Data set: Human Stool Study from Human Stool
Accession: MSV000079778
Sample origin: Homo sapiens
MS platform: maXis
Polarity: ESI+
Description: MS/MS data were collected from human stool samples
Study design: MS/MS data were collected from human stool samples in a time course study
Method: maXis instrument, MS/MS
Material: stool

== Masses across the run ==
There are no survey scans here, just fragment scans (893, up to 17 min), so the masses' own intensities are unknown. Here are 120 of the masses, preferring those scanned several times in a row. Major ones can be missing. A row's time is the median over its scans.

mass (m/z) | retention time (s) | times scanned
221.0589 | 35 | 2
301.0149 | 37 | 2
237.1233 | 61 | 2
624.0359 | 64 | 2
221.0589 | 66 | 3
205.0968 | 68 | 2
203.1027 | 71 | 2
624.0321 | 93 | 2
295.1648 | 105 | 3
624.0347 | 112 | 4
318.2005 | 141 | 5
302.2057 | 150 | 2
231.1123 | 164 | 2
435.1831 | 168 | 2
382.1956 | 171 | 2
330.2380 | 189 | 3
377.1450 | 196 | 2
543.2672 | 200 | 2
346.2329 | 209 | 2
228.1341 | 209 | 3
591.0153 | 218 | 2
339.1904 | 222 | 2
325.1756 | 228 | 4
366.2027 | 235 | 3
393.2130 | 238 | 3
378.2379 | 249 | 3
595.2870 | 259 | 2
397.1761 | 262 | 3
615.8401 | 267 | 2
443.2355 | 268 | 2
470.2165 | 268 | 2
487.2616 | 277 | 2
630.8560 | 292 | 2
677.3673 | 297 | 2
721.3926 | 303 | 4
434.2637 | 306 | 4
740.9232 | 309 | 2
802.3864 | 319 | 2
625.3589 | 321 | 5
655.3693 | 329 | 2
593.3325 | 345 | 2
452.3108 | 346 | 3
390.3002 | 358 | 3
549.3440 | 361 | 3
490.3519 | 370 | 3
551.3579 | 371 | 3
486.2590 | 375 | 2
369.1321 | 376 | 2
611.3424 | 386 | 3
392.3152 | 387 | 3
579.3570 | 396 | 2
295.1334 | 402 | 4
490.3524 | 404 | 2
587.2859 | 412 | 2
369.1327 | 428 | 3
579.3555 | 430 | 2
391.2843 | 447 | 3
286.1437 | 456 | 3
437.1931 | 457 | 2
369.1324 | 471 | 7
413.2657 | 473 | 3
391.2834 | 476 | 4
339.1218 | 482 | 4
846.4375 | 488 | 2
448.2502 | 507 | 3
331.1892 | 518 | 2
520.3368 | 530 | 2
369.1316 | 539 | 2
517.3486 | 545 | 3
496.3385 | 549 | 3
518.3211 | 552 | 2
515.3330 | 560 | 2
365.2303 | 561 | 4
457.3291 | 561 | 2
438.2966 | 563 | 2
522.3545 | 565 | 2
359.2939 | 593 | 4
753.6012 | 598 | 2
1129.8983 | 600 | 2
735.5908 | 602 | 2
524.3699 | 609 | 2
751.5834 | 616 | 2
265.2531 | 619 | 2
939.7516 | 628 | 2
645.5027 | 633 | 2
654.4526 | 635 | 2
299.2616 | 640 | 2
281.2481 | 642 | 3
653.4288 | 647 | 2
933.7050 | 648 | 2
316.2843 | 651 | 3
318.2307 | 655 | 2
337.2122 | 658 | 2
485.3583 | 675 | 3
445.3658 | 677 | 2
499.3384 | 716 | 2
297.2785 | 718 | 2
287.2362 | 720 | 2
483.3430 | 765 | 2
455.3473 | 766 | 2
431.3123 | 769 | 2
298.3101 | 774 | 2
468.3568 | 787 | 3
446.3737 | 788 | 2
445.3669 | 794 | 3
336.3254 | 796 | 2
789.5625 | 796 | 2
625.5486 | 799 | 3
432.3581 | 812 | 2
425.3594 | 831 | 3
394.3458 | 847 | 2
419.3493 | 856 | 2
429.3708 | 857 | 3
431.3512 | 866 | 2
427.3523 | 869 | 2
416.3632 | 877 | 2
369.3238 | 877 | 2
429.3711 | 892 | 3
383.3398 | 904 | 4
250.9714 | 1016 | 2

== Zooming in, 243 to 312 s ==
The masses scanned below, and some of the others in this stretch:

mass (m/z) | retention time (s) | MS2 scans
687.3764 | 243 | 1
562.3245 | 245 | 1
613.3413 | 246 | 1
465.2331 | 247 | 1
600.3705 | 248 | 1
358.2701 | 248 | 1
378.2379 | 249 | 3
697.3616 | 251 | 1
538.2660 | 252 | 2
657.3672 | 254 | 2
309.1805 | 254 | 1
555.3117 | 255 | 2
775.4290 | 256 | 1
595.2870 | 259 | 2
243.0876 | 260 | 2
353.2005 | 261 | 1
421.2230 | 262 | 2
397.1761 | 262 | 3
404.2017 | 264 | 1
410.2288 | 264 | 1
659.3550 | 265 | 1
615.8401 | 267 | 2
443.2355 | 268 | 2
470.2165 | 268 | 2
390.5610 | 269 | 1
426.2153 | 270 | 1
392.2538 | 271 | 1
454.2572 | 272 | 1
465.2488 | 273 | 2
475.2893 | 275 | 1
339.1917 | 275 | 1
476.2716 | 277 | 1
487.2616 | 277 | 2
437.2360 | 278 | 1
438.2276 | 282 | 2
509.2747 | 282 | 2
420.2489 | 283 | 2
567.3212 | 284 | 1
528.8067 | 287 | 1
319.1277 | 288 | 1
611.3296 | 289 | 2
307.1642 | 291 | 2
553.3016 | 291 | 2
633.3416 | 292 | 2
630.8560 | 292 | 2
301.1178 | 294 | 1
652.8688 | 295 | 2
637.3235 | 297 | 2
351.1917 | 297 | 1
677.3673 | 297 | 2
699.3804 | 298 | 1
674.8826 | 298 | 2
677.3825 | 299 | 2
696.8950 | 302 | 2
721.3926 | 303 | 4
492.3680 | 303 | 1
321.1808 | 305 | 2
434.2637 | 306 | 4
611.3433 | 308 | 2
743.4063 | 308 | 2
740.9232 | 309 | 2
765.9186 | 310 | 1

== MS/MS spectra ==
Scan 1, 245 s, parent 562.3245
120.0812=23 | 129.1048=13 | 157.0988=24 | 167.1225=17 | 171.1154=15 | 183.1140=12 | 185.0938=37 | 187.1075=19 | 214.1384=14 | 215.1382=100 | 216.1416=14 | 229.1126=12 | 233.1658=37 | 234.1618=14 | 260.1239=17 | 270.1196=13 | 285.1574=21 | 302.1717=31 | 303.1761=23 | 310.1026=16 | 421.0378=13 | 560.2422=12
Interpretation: Low-mass fragments fit 120.0812 C8H10N+. Commonly read as 120.0812 (phenylalanine immonium), though other structures fit.

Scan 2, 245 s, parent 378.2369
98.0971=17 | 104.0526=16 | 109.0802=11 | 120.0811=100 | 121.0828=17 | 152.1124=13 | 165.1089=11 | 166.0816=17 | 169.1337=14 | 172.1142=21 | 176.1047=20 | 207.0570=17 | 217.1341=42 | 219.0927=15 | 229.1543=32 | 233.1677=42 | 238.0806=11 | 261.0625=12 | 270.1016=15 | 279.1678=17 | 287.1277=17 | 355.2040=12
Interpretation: The ion is C20H32N3O4+. A better scan would help confirm this. Much of the strong signal is not assigned to this ion.

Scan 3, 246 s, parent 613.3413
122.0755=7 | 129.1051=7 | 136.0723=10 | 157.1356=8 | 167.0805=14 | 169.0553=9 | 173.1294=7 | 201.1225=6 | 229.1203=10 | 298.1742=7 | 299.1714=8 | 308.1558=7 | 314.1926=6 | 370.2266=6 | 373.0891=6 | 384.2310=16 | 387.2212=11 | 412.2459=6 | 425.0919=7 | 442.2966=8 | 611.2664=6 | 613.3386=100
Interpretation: Best ion formula, uncertain: C26H54NaO14+. This ion alone may not settle the call.

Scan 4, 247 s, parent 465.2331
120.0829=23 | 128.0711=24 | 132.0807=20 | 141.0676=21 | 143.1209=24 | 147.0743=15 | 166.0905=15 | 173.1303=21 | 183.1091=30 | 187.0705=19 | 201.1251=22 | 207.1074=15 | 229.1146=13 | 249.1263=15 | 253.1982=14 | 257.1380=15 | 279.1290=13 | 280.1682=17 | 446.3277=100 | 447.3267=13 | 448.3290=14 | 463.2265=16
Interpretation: Best ion formula, uncertain: C22H33N4O7+.

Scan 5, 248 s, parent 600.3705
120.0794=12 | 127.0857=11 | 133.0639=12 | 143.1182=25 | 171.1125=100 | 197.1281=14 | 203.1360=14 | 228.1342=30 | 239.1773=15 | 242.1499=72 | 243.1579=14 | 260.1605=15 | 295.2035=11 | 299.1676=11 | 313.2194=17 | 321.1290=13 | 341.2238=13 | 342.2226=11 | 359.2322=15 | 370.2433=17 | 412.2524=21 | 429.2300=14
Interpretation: Best ion formula, uncertain: C27H50N7O8+.
Fragment ions: 133.0639 C7H7N3+•; 143.1182 C7H15N2O+; 171.1125 C8H15N2O2+; 197.1281 C10H17N2O2+; 228.1342 C10H18N3O3+; 242.1499 C11H20N3O3+; 295.2035 C16H27N2O3+; 299.1676 C8H23N6O6+; 313.2194 C10H29N6O5+; 342.2226 C13H32N3O7+; 359.2322 C21H31N2O3+; 412.2524 C14H34N7O7+

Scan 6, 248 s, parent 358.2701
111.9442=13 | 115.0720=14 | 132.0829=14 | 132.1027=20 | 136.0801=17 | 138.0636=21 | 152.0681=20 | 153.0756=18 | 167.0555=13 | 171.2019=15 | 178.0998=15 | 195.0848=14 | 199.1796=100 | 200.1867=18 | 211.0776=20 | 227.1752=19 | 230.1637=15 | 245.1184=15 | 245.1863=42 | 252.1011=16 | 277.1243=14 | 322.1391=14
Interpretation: Best ion formula, uncertain: C18H36N3O4+. A better scan would help confirm this.

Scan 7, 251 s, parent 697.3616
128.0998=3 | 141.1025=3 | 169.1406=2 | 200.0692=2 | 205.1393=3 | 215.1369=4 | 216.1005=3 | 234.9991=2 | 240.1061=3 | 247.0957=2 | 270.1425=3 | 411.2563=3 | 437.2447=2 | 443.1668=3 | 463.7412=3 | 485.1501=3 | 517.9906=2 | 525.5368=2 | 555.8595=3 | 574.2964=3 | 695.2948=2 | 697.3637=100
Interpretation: Best ion formula, uncertain: C30H58NaO16+. This ion alone may not settle the call.

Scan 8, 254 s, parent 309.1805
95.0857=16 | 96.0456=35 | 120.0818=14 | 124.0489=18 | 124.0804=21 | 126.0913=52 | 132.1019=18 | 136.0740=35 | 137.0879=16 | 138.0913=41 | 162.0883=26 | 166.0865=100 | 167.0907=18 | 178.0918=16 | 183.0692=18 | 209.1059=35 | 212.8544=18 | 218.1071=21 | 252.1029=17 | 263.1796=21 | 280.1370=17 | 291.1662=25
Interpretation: The ion is C16H25N2O4+.

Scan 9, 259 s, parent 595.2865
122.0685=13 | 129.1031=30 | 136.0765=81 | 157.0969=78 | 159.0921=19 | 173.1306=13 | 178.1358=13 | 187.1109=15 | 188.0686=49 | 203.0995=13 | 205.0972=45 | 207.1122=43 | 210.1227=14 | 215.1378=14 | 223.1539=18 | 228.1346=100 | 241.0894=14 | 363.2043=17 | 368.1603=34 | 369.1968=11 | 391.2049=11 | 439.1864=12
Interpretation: C30H39N6O7+; most likely C30H38N6O7 as [M+H]+. No structure assigned.
Fragment ions: 129.1031 C6H13N2O+; 136.0765 C8H10NO+; 157.0969 C7H13N2O2+; 159.0921 C10H11N2+; 178.1358 C12H18O+•; 205.0972 C11H13N2O2+; 207.1122 C11H15N2O2+; 223.1539 C10H23O5+; 228.1346 C10H18N3O3+; 368.1603 C20H22N3O4+; 369.1968 C25H25N2O+; 439.1864 C24H27N2O6+

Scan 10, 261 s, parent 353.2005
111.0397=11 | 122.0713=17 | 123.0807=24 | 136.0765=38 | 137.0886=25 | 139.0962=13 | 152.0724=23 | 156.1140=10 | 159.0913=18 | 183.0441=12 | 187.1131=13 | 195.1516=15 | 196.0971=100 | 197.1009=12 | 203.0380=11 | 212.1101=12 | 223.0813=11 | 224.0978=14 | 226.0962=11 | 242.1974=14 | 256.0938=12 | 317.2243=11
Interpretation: Mass differences fit HCl to 317.2243. Low-mass fragments fit 159.0913 C10H11N2+, 136.0765 C8H10NO+, 123.0807 C8H11O+, 122.0713 C6H8N3+. Commonly read as 159.0913 (tryptophan immonium), 136.0765 (tyrosine immonium), though other structures fit.

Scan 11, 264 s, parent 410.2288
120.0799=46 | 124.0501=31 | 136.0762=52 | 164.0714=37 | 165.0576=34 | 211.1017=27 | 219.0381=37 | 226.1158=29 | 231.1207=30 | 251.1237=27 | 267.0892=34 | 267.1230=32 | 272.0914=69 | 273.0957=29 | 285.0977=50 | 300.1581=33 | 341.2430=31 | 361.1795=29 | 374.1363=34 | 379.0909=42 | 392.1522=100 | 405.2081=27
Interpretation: Low-mass fragments fit 136.0762 C8H10NO+, 124.0501 C5H6N3O+, 120.0799 C8H10N+. Commonly read as 136.0762 (tyrosine immonium), 120.0799 (phenylalanine immonium), though other structures fit.

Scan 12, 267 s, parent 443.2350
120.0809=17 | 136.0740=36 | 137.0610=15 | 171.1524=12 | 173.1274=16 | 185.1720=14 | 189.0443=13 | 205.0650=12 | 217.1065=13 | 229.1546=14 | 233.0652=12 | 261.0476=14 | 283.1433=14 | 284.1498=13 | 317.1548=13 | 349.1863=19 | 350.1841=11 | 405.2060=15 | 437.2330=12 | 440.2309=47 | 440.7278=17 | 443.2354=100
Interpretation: Low-mass fragments fit 120.0809 C8H10N+. Commonly read as 120.0809 (phenylalanine immonium), though other structures fit.

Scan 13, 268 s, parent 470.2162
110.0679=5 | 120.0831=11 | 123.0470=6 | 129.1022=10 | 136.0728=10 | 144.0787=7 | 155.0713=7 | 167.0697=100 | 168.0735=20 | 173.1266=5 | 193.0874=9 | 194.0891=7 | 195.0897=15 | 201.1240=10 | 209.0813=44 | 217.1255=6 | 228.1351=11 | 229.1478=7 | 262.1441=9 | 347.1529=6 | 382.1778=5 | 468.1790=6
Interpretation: Low-mass fragments fit 155.0713 C8H11O3+.

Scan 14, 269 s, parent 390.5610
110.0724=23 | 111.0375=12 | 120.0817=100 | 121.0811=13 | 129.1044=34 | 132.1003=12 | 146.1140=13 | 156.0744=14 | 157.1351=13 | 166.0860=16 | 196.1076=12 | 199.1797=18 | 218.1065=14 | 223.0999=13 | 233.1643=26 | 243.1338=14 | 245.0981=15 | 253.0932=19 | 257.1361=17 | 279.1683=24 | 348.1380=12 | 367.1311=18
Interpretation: Low-mass fragments fit 120.0817 C8H10N+. Commonly read as 120.0817 (phenylalanine immonium), though other structures fit.

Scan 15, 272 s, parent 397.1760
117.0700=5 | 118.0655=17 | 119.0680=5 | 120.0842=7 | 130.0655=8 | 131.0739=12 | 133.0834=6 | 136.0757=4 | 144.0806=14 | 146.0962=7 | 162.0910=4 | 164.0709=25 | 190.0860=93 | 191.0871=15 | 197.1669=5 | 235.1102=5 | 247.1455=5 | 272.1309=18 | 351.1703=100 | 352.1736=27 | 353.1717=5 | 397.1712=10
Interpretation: Formula C22H24N2O5, ion [M+H]+. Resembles Benazeprilat (O=C(O)CN1C(=O)C(NC(CCc2ccccc2)C(=O)O)CCc2ccccc21) but not peak for peak; possibly an isomer.
Fragment ions: 117.0700 C9H9+; 118.0655 C8H8N+; 130.0655 C9H8N+; 131.0739 C9H9N+•; 144.0806 C10H10N+; 146.0962 C10H12N+; 162.0910 C10H12NO+; 164.0709 C9H10NO2+; 190.0860 C11H12NO2+; 351.1703 C21H23N2O3+ (loss of CH2O2)

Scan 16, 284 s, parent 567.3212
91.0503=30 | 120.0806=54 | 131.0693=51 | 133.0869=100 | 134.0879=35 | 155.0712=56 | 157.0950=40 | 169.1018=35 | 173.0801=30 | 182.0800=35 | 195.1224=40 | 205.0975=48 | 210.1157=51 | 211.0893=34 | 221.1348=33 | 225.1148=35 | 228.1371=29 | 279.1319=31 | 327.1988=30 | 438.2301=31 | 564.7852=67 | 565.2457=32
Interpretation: Low-mass fragments fit 169.1018 C13H13+, 155.0712 C8H11O3+, 133.0869 C6H13O3+, 120.0806 C8H10N+. Commonly read as 133.0869 (polyethylene glycol unit), 120.0806 (phenylalanine immonium), though other structures fit.

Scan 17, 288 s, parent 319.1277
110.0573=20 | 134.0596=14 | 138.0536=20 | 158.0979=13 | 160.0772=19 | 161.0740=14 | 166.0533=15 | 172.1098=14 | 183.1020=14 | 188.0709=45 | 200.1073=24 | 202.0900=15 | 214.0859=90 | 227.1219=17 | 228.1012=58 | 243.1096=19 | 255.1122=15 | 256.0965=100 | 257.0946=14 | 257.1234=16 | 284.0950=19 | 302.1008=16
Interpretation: Best ion formula, uncertain: C16H19N2O5+.
Fragment ions: 134.0596 C8H8NO+; 166.0533 C11H6N2+•; 183.1020 C10H15O3+; 188.0709 C11H10NO2+; 200.1073 C13H14NO+; 214.0859 C13H12NO2+; 228.1012 C14H14NO2+ (loss of C2H5NO3); 255.1122 C15H15N2O2+ (loss of CH2O2 + H2O); 256.0965 C15H14NO3+ (loss of CH5NO2); 302.1008 C16H16NO5+ (loss of NH3)
Candidates for C16H18N2O5 [M+H]+, with the chance of each: 5% CCCc1cccc2c1C(=O)N(C(CCC(=O)O)C(N)=O)C2=O; 5% CC(C)c1cccc2c1C(=O)N(C(CCC(=O)O)C(N)=O)C2=O; 90% something else

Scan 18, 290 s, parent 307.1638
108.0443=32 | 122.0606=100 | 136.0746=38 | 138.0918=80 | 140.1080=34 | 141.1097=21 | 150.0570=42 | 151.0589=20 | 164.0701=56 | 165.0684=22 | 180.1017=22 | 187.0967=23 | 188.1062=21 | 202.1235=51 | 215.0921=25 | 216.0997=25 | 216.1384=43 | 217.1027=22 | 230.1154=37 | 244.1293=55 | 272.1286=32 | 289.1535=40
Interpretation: The ion is C16H23N2O4+.

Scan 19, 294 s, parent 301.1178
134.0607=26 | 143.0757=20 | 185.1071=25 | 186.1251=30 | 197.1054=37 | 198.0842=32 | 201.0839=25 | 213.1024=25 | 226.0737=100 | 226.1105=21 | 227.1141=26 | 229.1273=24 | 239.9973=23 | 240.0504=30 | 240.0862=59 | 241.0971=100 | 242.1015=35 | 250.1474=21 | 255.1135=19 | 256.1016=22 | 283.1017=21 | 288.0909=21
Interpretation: The ion is C16H17N2O4+. Much of the strong signal is not assigned to this ion.

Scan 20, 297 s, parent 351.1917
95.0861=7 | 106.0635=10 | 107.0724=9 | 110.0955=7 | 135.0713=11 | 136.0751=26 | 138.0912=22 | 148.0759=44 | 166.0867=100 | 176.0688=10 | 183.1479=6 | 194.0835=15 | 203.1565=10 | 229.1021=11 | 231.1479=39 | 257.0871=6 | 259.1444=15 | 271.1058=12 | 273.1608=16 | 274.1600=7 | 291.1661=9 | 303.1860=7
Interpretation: Low-mass fragments fit 95.0861 C7H11+.

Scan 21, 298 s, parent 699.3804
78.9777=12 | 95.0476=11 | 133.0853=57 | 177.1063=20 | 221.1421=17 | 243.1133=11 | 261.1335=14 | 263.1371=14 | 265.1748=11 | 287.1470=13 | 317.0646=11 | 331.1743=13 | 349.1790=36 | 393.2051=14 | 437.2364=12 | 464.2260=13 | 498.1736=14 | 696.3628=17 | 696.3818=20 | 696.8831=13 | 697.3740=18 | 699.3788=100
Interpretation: Not annotated.

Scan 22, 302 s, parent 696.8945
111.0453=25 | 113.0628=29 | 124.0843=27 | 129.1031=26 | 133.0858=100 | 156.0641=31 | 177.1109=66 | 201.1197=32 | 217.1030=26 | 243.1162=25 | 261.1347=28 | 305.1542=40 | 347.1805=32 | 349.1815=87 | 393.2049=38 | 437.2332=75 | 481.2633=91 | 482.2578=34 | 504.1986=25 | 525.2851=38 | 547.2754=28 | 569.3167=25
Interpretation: Low-mass fragments fit 129.1031 C6H13N2O+.

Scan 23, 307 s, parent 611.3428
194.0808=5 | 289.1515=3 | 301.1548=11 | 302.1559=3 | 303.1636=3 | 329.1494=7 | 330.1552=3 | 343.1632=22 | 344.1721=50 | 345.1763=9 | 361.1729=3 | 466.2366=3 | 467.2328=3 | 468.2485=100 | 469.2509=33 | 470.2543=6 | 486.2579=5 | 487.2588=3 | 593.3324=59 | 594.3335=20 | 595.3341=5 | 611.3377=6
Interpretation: C33H47N4O7+; most likely C33H46N4O7 as [M+H]+. No structure assigned. Class: Tetrapyrroles and derivatives.
Fragment ions: 194.0808 C10H12NO3+; 301.1548 C17H21N2O3+; 329.1494 C18H21N2O4+; 344.1721 C16H26NO7+; 468.2485 C26H34N3O5+; 486.2579 C26H36N3O6+; 593.3324 C33H45N4O6+ (loss of H2O); 611.3377 C33H47N4O7+ (precursor)
Candidates for C33H46N4O7 [M+H]+, with the chance of each: 6% CCC1C(C=C2NC(Cc3[nH]c(CC4NC(=O)C(C(C)O)=C4C)c(C)c3CCC(=O)O)=C(CCC(=O)O)C2C)NC(=O)C1C; 6% CC=C1C(O)NC(Cc2[nH]c(C=c3[nH]c(=C(O)C4NC(=O)C(C)C4CC)c(C)c3CCC(=O)O)c(CCC(=O)O)c2C)C1C; 88% something else

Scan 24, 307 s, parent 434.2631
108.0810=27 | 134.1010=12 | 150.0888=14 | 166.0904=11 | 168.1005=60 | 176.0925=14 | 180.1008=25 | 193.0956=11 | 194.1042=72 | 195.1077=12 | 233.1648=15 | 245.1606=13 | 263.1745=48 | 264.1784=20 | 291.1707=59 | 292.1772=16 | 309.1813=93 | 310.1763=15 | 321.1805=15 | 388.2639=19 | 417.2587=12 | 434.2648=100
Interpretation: The ion is C23H36N3O5+.
Fragment ions: 108.0810 C7H10N+; 176.0925 C7H14NO4+; 194.1042 C10H14N2O2+•; 233.1648 C14H21N2O+; 263.1745 C15H23N2O2+; 291.1707 C16H23N2O3+; 292.1772 C16H24N2O3+•; 309.1813 C16H25N2O4+; 310.1763 C15H24N3O4+; 321.1805 C17H25N2O4+; 434.2648 C23H36N3O5+ (precursor)

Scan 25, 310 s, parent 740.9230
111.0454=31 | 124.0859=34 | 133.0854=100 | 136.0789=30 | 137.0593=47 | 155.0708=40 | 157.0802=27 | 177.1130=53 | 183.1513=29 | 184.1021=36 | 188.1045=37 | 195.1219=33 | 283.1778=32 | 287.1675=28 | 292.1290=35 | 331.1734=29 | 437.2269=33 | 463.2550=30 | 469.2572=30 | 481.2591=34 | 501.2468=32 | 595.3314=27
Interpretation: Low-mass fragments fit 155.0708 C8H11O3+.

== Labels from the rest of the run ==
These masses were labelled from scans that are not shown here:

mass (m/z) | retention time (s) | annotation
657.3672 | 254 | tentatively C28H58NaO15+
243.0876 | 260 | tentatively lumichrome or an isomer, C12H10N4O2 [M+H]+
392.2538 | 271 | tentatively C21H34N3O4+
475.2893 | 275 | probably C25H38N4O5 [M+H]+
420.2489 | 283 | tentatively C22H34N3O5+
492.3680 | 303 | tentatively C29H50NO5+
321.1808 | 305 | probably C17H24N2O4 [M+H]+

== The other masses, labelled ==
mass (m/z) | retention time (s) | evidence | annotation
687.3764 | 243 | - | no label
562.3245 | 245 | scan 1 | no label
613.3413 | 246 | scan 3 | tentatively C26H54NaO14+
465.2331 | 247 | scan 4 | tentatively C22H33N4O7+
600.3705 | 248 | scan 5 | tentatively C27H50N7O8+
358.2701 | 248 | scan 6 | tentatively C18H36N3O4+
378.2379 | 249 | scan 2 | probably C20H32N3O4+ (the spectrum may be mixed)
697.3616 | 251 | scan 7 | tentatively C30H58NaO16+
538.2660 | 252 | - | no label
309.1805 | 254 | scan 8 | probably C16H25N2O4+
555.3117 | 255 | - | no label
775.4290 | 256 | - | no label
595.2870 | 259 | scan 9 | probably C30H38N6O7 [M+H]+
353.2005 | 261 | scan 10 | no label
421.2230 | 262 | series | probably an ethoxylated polymer, one of a series 44.026 Da apart in neutral mass
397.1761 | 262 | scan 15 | tentatively Benazeprilat or an isomer, C22H24N2O5 [M+H]+
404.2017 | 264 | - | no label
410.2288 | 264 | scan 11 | no label
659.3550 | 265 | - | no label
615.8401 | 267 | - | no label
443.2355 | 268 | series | probably an ethoxylated polymer, one of a series 44.026 Da apart in neutral mass
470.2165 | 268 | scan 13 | no label
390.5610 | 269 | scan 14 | no label
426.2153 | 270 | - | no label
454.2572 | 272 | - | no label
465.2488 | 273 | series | probably an ethoxylated polymer, one of a series 44.026 Da apart in neutral mass
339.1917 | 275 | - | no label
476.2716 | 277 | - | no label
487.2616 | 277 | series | probably an ethoxylated polymer, one of a series 44.026 Da apart in neutral mass
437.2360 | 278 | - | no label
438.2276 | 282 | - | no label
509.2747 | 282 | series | probably an ethoxylated polymer, one of a series 44.026 Da apart in neutral mass
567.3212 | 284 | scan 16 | no label
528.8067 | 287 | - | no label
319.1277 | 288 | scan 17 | tentatively C16H19N2O5+
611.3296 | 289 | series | probably an ethoxylated polymer, one of a series 44.026 Da apart in neutral mass
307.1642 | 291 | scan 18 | probably C16H23N2O4+
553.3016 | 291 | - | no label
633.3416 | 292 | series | probably an ethoxylated polymer, one of a series 44.026 Da apart in neutral mass
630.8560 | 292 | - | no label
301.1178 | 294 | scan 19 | probably C16H17N2O4+ (the spectrum may be mixed)
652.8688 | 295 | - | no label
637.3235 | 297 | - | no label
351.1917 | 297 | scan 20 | no label
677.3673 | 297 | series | probably an ethoxylated polymer, one of a series 44.026 Da apart in neutral mass
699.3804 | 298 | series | probably an ethoxylated polymer, one of a series 44.026 Da apart in neutral mass
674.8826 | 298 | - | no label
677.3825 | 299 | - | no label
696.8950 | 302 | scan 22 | no label
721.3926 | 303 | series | probably an ethoxylated polymer, one of a series 44.026 Da apart in neutral mass
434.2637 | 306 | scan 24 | C23H36N3O5+
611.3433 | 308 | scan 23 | probably C33H46N4O7 [M+H]+
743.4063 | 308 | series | probably an ethoxylated polymer, one of a series 44.026 Da apart in neutral mass
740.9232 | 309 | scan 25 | no label
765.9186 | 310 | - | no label